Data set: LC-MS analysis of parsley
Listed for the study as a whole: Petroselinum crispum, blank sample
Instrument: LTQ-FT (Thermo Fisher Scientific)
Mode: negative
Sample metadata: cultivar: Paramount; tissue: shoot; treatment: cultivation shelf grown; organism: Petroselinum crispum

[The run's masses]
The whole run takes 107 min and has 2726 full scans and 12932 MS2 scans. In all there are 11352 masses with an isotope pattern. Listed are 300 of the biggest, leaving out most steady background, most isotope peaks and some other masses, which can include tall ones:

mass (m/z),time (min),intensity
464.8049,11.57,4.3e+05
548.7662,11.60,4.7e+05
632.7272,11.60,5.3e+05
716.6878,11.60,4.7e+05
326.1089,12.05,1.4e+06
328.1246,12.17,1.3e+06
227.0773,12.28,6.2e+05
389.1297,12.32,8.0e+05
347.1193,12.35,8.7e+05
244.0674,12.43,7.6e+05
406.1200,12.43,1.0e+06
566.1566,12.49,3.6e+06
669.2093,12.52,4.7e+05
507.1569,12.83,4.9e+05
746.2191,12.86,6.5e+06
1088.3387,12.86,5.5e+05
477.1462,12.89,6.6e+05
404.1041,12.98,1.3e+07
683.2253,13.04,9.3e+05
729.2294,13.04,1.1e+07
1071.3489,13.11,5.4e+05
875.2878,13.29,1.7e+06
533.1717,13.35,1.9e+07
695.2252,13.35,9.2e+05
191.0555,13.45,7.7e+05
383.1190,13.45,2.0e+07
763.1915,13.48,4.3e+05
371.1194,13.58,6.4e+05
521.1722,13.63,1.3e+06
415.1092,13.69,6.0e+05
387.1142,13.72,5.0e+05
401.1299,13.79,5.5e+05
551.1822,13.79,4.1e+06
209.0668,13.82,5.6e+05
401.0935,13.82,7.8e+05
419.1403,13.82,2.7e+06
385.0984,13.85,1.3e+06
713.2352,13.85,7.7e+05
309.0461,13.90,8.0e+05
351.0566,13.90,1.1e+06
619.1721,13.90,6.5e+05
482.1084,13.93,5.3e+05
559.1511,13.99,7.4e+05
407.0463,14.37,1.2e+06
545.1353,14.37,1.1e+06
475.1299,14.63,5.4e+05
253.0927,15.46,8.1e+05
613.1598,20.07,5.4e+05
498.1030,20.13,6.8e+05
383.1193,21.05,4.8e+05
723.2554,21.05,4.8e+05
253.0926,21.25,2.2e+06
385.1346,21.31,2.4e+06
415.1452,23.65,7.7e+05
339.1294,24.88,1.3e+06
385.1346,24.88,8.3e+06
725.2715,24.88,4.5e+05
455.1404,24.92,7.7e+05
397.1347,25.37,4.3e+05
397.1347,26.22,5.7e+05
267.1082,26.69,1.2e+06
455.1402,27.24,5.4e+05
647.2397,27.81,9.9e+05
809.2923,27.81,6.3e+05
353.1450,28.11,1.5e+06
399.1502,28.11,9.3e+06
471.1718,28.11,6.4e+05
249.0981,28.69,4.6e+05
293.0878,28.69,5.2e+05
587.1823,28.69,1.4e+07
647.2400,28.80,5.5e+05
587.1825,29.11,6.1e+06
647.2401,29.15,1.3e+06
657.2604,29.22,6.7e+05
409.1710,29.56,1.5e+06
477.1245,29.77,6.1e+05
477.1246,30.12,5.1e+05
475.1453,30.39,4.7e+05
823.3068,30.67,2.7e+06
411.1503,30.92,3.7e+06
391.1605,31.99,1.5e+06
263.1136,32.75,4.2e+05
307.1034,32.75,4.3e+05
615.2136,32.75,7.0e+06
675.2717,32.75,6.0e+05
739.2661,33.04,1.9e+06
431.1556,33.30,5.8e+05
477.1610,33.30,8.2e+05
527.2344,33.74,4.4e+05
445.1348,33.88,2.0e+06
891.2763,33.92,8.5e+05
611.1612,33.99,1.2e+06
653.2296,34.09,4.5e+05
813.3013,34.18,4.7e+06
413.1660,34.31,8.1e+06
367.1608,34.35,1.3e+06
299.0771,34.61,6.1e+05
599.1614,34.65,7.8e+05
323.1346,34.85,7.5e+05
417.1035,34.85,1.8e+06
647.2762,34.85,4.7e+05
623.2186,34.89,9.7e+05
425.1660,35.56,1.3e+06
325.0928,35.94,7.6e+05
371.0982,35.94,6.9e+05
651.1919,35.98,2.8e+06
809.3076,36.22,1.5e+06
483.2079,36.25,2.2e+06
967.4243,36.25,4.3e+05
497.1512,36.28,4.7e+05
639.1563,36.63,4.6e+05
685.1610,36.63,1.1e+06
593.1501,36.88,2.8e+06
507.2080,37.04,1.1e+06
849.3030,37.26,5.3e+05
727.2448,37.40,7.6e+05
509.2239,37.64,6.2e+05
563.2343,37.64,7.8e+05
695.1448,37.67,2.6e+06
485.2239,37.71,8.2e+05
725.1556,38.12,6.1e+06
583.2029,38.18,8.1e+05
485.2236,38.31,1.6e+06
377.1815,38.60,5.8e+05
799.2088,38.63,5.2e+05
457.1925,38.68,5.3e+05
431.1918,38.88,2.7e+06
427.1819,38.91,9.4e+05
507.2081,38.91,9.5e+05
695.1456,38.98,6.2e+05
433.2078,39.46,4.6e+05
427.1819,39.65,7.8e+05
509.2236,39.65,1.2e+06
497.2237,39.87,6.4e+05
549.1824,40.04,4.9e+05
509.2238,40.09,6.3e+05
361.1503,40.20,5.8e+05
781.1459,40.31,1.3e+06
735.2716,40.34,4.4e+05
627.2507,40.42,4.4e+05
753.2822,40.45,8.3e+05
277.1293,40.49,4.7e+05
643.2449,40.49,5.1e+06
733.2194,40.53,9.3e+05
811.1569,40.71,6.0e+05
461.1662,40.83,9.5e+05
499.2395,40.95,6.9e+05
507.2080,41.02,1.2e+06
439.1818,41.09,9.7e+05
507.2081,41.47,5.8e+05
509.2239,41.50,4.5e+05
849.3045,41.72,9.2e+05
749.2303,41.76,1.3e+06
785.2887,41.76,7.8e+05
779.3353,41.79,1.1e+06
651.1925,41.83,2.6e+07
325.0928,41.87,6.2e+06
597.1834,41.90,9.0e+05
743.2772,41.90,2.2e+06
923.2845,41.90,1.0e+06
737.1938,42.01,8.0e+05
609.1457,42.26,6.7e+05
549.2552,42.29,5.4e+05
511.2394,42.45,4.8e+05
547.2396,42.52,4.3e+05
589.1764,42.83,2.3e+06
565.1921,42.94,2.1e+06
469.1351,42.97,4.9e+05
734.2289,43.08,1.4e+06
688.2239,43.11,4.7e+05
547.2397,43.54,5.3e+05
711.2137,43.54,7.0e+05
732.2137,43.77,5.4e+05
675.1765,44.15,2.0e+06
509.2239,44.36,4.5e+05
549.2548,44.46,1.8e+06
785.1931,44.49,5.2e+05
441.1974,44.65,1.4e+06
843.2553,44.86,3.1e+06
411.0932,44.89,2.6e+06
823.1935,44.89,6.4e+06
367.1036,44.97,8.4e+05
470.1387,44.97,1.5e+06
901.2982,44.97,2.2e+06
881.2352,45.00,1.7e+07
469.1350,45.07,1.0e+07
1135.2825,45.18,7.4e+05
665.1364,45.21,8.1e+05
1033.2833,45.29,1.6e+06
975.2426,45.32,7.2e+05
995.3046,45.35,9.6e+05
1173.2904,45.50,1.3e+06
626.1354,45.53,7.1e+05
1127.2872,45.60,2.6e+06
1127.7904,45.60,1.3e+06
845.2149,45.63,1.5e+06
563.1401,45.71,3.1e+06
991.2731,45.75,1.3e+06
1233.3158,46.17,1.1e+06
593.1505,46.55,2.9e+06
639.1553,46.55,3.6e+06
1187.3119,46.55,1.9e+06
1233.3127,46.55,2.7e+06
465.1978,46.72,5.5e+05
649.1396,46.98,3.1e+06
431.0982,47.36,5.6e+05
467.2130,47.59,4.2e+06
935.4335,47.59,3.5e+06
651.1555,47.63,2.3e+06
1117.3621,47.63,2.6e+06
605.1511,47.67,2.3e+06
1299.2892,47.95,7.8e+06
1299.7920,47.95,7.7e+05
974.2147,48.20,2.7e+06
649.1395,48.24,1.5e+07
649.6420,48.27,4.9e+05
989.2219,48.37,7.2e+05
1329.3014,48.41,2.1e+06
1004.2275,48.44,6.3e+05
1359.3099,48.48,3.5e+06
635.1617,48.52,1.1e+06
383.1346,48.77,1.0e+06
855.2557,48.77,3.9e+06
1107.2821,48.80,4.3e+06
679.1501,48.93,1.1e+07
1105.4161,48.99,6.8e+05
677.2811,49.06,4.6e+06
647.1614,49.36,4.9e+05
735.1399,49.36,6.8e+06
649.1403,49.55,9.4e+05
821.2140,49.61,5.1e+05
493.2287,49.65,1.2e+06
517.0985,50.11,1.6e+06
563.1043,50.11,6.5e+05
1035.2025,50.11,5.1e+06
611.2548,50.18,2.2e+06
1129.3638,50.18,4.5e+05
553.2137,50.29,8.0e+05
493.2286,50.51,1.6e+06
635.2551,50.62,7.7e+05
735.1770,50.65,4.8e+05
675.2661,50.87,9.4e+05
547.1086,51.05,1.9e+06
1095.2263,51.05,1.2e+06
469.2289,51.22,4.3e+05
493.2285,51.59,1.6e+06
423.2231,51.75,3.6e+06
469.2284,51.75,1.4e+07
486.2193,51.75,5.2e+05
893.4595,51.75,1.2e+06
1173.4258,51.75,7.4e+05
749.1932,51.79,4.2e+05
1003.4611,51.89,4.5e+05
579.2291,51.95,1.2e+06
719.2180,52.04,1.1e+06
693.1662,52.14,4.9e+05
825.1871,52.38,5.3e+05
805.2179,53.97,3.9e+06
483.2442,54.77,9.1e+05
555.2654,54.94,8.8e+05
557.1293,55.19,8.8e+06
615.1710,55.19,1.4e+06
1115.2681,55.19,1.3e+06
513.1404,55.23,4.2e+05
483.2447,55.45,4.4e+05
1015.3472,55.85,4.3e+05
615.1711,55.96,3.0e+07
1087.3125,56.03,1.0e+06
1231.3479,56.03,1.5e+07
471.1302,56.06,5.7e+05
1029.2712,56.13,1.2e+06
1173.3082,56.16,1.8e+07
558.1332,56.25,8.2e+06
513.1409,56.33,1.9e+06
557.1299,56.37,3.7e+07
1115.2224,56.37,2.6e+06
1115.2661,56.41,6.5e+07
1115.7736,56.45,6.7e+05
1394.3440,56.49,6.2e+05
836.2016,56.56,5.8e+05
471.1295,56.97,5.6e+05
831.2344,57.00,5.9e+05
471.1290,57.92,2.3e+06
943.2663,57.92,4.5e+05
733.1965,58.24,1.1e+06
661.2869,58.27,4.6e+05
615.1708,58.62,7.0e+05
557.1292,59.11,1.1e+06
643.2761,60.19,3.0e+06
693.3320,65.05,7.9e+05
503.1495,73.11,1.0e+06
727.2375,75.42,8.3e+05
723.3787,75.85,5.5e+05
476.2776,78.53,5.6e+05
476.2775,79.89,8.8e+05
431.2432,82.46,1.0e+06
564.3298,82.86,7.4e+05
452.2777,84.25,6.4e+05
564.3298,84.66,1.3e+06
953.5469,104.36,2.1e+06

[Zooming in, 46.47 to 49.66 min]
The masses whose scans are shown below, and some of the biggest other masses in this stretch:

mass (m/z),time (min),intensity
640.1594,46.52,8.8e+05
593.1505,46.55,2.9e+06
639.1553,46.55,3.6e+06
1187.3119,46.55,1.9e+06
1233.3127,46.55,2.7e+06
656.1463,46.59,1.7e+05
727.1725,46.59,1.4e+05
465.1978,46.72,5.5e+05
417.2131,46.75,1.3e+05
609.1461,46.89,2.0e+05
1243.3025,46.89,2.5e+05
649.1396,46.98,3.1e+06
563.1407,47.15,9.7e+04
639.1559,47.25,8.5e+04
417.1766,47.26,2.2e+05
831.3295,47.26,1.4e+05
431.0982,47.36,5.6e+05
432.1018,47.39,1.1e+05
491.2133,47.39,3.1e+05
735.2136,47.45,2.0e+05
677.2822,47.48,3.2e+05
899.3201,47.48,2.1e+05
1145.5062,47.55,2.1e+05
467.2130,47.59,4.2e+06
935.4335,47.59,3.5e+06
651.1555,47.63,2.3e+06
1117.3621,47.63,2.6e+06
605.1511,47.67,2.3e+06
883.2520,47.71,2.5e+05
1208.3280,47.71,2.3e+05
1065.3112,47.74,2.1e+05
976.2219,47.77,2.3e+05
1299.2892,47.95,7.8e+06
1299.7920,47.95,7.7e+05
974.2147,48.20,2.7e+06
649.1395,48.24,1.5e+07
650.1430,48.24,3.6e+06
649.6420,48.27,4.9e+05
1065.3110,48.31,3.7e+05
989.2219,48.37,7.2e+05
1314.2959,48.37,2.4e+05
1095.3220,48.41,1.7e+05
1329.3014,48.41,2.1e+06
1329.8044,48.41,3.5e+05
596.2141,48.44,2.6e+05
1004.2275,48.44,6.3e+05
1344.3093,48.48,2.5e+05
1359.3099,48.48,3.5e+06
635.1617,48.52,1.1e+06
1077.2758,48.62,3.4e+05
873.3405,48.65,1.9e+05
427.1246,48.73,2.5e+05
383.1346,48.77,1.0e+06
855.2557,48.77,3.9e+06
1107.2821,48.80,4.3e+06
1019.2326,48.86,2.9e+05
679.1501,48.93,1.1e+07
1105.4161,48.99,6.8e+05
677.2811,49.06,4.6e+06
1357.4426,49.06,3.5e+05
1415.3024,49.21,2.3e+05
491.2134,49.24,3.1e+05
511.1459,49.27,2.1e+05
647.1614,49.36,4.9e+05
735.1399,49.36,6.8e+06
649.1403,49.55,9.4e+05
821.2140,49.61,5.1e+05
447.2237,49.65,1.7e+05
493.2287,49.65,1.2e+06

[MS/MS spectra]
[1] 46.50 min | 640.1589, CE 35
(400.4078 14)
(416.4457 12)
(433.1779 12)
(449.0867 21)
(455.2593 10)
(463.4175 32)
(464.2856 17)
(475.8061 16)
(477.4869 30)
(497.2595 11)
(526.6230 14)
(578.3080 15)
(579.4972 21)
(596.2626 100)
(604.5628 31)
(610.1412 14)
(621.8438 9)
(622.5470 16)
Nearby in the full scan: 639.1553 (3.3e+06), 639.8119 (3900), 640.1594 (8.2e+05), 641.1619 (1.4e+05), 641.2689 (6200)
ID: Tentative composition C28H31O17-. What was isolated is the M+1 isotope of that ion.

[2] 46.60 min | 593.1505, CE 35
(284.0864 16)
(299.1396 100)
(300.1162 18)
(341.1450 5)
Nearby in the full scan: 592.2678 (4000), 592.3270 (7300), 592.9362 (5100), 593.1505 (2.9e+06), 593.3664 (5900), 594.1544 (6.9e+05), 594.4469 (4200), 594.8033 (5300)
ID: Tentative composition C27H29O15-. A better scan would help confirm this. Much of the strong signal is not assigned to this ion.

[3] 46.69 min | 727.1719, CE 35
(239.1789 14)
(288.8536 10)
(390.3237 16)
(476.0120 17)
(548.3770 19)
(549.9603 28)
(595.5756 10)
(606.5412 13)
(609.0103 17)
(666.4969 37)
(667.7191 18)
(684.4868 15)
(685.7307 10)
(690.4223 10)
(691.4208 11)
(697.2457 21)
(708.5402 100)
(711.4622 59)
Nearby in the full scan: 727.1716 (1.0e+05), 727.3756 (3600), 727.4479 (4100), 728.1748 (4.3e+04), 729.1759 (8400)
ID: Tentative composition C31H35O20-. Much of the strong signal is not assigned to this ion.

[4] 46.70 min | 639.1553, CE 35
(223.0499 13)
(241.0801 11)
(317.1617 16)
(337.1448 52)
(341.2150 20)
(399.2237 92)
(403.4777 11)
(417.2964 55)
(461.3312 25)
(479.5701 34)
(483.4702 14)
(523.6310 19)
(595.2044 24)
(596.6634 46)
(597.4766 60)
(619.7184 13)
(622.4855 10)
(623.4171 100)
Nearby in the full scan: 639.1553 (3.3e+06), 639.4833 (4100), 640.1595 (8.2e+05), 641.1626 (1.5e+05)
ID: Elutes with scan 2, and together they fit one molecule, C27H30O15, as [M-H]- there and [M+HCOO]- here. That would make the ion C28H31O17-.

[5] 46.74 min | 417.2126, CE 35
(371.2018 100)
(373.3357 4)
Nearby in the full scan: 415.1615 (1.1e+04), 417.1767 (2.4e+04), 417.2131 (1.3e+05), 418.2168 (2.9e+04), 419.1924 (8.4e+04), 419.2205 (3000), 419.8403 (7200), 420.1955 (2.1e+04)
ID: Tentative composition C20H33O9-.

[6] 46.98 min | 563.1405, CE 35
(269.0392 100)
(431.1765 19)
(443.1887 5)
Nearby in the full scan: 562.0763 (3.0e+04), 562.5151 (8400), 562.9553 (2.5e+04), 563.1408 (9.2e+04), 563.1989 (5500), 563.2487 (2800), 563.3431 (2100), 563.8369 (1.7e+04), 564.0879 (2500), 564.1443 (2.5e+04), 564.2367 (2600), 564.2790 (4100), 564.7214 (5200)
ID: Ion C26H27O14-, likely [M-H]- of C26H28O14; structure open. A better scan would help confirm this.

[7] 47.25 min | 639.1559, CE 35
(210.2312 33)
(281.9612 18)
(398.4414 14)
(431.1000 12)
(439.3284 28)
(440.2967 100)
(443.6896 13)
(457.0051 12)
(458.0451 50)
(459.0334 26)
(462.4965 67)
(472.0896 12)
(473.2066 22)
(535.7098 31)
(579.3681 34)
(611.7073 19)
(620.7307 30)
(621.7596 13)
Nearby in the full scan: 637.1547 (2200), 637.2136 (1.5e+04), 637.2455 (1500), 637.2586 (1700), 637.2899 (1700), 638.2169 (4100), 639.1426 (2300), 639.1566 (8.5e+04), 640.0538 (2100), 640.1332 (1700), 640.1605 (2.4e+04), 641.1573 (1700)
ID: Tentative composition C28H31O17-. Much of the strong signal is not assigned to this ion.

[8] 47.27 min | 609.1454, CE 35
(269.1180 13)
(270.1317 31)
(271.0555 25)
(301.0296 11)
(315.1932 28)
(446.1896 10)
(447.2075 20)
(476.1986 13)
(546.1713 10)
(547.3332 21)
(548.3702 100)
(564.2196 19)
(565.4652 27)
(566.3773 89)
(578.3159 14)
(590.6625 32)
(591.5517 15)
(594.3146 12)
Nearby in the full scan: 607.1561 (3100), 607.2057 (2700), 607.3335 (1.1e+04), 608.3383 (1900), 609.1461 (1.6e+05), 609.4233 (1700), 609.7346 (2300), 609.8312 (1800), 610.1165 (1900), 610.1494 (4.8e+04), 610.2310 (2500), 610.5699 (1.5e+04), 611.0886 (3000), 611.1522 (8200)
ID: Ion formula C27H29O16-; adduct and structure open. Much of the strong signal is not assigned to this ion.

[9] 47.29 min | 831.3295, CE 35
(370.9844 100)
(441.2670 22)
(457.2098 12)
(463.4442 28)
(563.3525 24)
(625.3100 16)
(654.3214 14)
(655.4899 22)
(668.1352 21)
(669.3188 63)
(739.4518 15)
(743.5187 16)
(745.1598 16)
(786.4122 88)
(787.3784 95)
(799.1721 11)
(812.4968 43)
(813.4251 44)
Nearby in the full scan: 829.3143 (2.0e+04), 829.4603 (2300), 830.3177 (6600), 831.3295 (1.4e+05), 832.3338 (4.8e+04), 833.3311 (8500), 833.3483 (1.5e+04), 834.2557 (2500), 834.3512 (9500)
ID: Tentative composition C38H55O20-. Much of the strong signal is not assigned to this ion.

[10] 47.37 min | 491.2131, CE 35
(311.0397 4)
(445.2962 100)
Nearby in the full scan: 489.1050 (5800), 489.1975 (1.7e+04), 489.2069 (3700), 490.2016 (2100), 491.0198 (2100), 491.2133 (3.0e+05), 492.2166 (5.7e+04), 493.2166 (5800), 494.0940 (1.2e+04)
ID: Tentative composition C22H35O12-. A better scan would help confirm this. Much of the strong signal is not assigned to this ion.

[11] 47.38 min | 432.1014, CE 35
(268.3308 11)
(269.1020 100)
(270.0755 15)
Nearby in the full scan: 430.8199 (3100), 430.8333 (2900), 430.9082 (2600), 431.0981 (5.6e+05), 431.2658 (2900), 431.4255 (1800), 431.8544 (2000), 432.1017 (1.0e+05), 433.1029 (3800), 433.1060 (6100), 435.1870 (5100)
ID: Tentative composition C21H19O10-. What was isolated is the M+1 isotope of that ion.

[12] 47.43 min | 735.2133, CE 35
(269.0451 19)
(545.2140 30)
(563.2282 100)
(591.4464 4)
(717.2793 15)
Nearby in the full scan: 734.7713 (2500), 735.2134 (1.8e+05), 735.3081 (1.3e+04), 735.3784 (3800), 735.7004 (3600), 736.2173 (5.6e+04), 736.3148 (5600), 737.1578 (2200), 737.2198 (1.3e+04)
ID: Formula candidates: C27H44O21P- 0.54. The first would be C27H45O21P as [M-H]-. Under C27H44O21P-: peaks explained: 545.2140 C25H38O11P-, 269.0451 C15H9O5-. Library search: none.

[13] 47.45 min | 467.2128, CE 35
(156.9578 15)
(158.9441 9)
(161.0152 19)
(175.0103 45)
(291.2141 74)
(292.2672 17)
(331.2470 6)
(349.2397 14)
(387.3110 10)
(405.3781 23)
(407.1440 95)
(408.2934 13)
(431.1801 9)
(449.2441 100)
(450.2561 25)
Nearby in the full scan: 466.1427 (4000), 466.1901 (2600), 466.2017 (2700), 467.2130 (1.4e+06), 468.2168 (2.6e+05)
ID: Tentative composition C20H35O12-. A better scan would help confirm this. Much of the strong signal is not assigned to this ion.

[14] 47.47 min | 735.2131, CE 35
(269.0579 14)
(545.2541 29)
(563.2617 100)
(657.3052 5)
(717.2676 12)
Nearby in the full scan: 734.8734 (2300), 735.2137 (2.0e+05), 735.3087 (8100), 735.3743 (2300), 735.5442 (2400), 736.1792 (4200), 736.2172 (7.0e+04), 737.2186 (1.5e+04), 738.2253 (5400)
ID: Formula candidates: C38H41O11P2- 0.35. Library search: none.

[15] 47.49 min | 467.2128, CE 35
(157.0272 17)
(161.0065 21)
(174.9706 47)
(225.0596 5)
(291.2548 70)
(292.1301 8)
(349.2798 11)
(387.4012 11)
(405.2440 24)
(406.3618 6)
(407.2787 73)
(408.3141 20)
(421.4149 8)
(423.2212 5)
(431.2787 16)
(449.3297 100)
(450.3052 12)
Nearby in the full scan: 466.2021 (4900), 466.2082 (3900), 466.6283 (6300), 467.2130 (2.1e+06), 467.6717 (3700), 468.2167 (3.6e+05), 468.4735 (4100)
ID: Tentative composition C20H35O12-. Much of the strong signal is not assigned to this ion.

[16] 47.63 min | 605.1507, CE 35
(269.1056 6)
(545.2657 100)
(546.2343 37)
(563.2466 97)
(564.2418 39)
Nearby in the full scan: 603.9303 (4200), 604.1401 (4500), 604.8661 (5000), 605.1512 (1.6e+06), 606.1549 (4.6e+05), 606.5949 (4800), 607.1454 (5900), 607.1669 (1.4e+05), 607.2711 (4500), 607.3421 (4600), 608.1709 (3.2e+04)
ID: Ion formula C28H29O15-; adduct and structure open. A better scan would help confirm this. Much of the strong signal is not assigned to this ion.

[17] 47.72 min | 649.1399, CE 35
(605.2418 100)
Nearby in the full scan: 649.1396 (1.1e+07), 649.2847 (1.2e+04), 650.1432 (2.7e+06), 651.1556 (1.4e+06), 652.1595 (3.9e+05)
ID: Tentative composition C29H29O17-. A better scan would help confirm this. Much of the strong signal is not assigned to this ion.

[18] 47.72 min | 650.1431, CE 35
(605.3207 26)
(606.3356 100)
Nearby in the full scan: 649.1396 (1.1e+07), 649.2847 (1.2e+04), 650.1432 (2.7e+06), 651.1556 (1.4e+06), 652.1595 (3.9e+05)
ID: Tentative composition C29H29O17-. What was isolated is the M+1 isotope of that ion.

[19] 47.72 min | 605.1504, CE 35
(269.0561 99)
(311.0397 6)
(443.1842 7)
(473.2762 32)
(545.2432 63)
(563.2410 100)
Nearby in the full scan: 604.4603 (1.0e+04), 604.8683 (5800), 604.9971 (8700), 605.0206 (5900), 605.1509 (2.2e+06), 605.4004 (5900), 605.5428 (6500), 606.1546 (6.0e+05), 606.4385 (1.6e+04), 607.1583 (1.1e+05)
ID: Tentative composition C28H29O15-. A better scan would help confirm this. Much of the strong signal is not assigned to this ion.

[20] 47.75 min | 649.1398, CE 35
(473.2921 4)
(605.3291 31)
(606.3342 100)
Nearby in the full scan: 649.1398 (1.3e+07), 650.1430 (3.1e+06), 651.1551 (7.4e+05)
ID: Tentative composition C29H29O17-. A better scan would help confirm this. Much of the strong signal is not assigned to this ion.

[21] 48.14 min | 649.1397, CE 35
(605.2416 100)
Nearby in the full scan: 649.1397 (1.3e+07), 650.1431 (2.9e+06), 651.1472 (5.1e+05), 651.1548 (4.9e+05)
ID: Tentative composition C29H29O17-. A better scan would help confirm this. Much of the strong signal is not assigned to this ion.

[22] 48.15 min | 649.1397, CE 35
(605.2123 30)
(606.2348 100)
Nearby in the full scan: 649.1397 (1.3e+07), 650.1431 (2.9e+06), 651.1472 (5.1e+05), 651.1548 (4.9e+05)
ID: Tentative composition C29H29O17-. A better scan would help confirm this. Much of the strong signal is not assigned to this ion.

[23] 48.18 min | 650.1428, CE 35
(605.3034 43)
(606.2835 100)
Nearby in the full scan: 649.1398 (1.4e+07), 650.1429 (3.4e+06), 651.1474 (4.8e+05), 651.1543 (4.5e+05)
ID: Tentative composition C29H29O17-. What was isolated is the M+1 isotope of that ion.

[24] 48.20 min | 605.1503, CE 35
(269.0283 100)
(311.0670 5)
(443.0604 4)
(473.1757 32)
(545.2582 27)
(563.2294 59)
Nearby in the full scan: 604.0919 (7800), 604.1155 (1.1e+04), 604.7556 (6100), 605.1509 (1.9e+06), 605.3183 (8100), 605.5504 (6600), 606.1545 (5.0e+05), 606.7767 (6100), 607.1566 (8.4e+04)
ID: Tentative composition C28H29O15-. A better scan would help confirm this. Much of the strong signal is not assigned to this ion.

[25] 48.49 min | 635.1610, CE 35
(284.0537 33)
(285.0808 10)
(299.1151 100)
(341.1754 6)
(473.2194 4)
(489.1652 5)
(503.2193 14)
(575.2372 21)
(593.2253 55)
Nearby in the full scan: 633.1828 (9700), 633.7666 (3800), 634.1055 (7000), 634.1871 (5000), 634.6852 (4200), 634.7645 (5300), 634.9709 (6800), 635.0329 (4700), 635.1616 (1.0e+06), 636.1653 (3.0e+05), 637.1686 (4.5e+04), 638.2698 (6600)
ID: Tentative composition C29H31O16-. A better scan would help confirm this.

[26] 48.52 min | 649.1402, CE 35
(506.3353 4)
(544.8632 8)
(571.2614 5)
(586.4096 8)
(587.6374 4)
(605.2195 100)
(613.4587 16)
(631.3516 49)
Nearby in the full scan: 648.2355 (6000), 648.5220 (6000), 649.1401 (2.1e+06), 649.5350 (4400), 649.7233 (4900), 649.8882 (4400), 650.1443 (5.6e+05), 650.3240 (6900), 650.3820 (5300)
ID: Tentative composition C29H29O17-. A better scan would help confirm this. Much of the strong signal is not assigned to this ion.

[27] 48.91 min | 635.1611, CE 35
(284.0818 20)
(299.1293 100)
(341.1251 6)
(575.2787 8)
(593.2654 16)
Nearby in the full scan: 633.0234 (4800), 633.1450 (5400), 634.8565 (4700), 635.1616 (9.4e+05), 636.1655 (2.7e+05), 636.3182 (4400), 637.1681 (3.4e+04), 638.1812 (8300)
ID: Tentative composition C29H31O16-. A better scan would help confirm this.
Candidates for C29H32O16 [M-H]-, with the chance of each: COc1ccc(-c2cc(=O)c3c(O)cc(OC4OC(COC(C)=O)C(O)C(O)C4OC4OCC(O)(CO)C4O)cc3o2)cc1O 0.07; COc1cc(-c2cc(=O)c3c(O)cc(OC4OC(COC(C)=O)C(O)C(O)C4OC4OCC(O)(CO)C4O)cc3o2)ccc1O 0.03; not listed 0.90
Peak formulas, by exact mass: m/z 341.1251 C16H21O8-; m/z 299.1293 C18H19O4-

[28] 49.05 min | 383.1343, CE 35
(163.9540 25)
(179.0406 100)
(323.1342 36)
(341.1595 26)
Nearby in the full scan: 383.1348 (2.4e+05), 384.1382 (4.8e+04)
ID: Tentative composition C18H23O9-.

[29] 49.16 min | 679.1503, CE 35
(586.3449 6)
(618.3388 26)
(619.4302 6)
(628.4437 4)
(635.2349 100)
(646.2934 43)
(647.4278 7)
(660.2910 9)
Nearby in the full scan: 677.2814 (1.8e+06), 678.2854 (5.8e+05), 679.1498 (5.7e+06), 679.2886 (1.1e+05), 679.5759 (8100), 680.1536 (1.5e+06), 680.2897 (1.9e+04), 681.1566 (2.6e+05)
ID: Ion formula C30H31O18-; adduct and structure open. A better scan would help confirm this. Much of the strong signal is not assigned to this ion.

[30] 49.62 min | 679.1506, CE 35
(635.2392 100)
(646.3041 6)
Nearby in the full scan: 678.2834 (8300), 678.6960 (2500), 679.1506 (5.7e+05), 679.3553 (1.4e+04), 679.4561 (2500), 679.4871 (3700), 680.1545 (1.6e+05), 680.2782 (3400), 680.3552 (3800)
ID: Tentative composition C30H31O18-. A better scan would help confirm this. Much of the strong signal is not assigned to this ion.

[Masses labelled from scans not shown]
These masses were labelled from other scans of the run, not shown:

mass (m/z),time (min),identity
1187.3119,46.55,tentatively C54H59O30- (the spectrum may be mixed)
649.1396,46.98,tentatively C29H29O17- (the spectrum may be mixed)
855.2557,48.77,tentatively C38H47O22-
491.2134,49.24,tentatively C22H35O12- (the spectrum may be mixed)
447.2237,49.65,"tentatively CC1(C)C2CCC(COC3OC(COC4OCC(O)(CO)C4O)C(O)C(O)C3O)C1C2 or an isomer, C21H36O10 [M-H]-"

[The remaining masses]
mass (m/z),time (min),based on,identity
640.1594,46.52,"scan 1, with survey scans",probably an isotope peak of 639.1553
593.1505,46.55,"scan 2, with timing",probably [M-H]- of the molecule that gives 639.1553 (tentatively C27H30O15)
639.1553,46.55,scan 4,"tentatively C28H31O17- (the spectrum may be mixed), which with 593.1505 and 656.1463 fits [M+HCOO]- of C27H30O15"
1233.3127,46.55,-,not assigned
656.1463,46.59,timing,probably [M+NO3]- of the molecule that gives 639.1553 (tentatively C27H30O15)
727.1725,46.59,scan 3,tentatively C31H35O20- (the spectrum may be mixed)
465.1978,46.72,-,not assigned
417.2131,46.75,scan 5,tentatively C20H33O9-
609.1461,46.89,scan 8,probably C27H29O16- (the spectrum may be mixed)
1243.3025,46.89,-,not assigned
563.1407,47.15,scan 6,probably C26H28O14 [M-H]-
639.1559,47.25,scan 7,tentatively C28H31O17- (the spectrum may be mixed)
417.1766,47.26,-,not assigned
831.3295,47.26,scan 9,tentatively C38H55O20- (the spectrum may be mixed)
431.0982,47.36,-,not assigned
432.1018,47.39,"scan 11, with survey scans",probably an isotope peak of 431.0982
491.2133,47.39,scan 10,tentatively C22H35O12- (the spectrum may be mixed)
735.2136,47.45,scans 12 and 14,not assigned
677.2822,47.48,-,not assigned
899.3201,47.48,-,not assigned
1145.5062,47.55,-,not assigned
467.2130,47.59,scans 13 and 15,tentatively C20H35O12- (the spectrum may be mixed)
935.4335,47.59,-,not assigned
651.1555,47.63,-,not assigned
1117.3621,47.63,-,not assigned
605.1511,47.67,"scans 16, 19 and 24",probably C28H29O15- (the spectrum may be mixed)
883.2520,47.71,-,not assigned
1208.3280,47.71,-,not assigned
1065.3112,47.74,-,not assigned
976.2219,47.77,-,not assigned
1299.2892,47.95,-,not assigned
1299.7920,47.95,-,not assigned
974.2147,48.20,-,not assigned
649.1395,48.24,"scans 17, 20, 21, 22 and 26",tentatively C29H29O17- (the spectrum may be mixed)
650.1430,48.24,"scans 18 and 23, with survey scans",probably an isotope peak of 649.1395
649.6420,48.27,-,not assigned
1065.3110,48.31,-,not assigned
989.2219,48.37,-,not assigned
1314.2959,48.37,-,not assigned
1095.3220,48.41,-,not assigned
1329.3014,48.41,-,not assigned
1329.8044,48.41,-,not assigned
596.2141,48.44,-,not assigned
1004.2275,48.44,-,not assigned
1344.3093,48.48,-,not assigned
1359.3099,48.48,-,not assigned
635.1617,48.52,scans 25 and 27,tentatively C29H31O16-
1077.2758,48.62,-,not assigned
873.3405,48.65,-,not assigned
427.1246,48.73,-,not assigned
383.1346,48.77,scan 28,tentatively C18H23O9-
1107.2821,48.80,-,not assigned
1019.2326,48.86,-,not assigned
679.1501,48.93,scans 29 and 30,probably C30H31O18- (the spectrum may be mixed)
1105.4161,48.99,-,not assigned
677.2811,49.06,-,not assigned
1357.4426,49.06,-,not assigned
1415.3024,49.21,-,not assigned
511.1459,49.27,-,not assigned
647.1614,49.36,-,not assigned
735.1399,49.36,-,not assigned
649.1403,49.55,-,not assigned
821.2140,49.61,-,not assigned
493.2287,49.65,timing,probably [M+HCOO]- of the molecule that gives 447.2237 (C21H36O10)

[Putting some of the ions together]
- At 46.55 min, 3 masses probably come from one molecule, C27H30O15: 639.1553 [M+HCOO]-, 593.1505 [M-H]- and 656.1463 [M+NO3]-.
- At 49.65 min, 2 masses probably come from one molecule, tentatively CC1(C)C2CCC(COC3OC(COC4OCC(O)(CO)C4O)C(O)C(O)C3O)C1C2 or an isomer (C21H36O10): 447.2237 [M-H]- and 493.2287 [M+HCOO]-.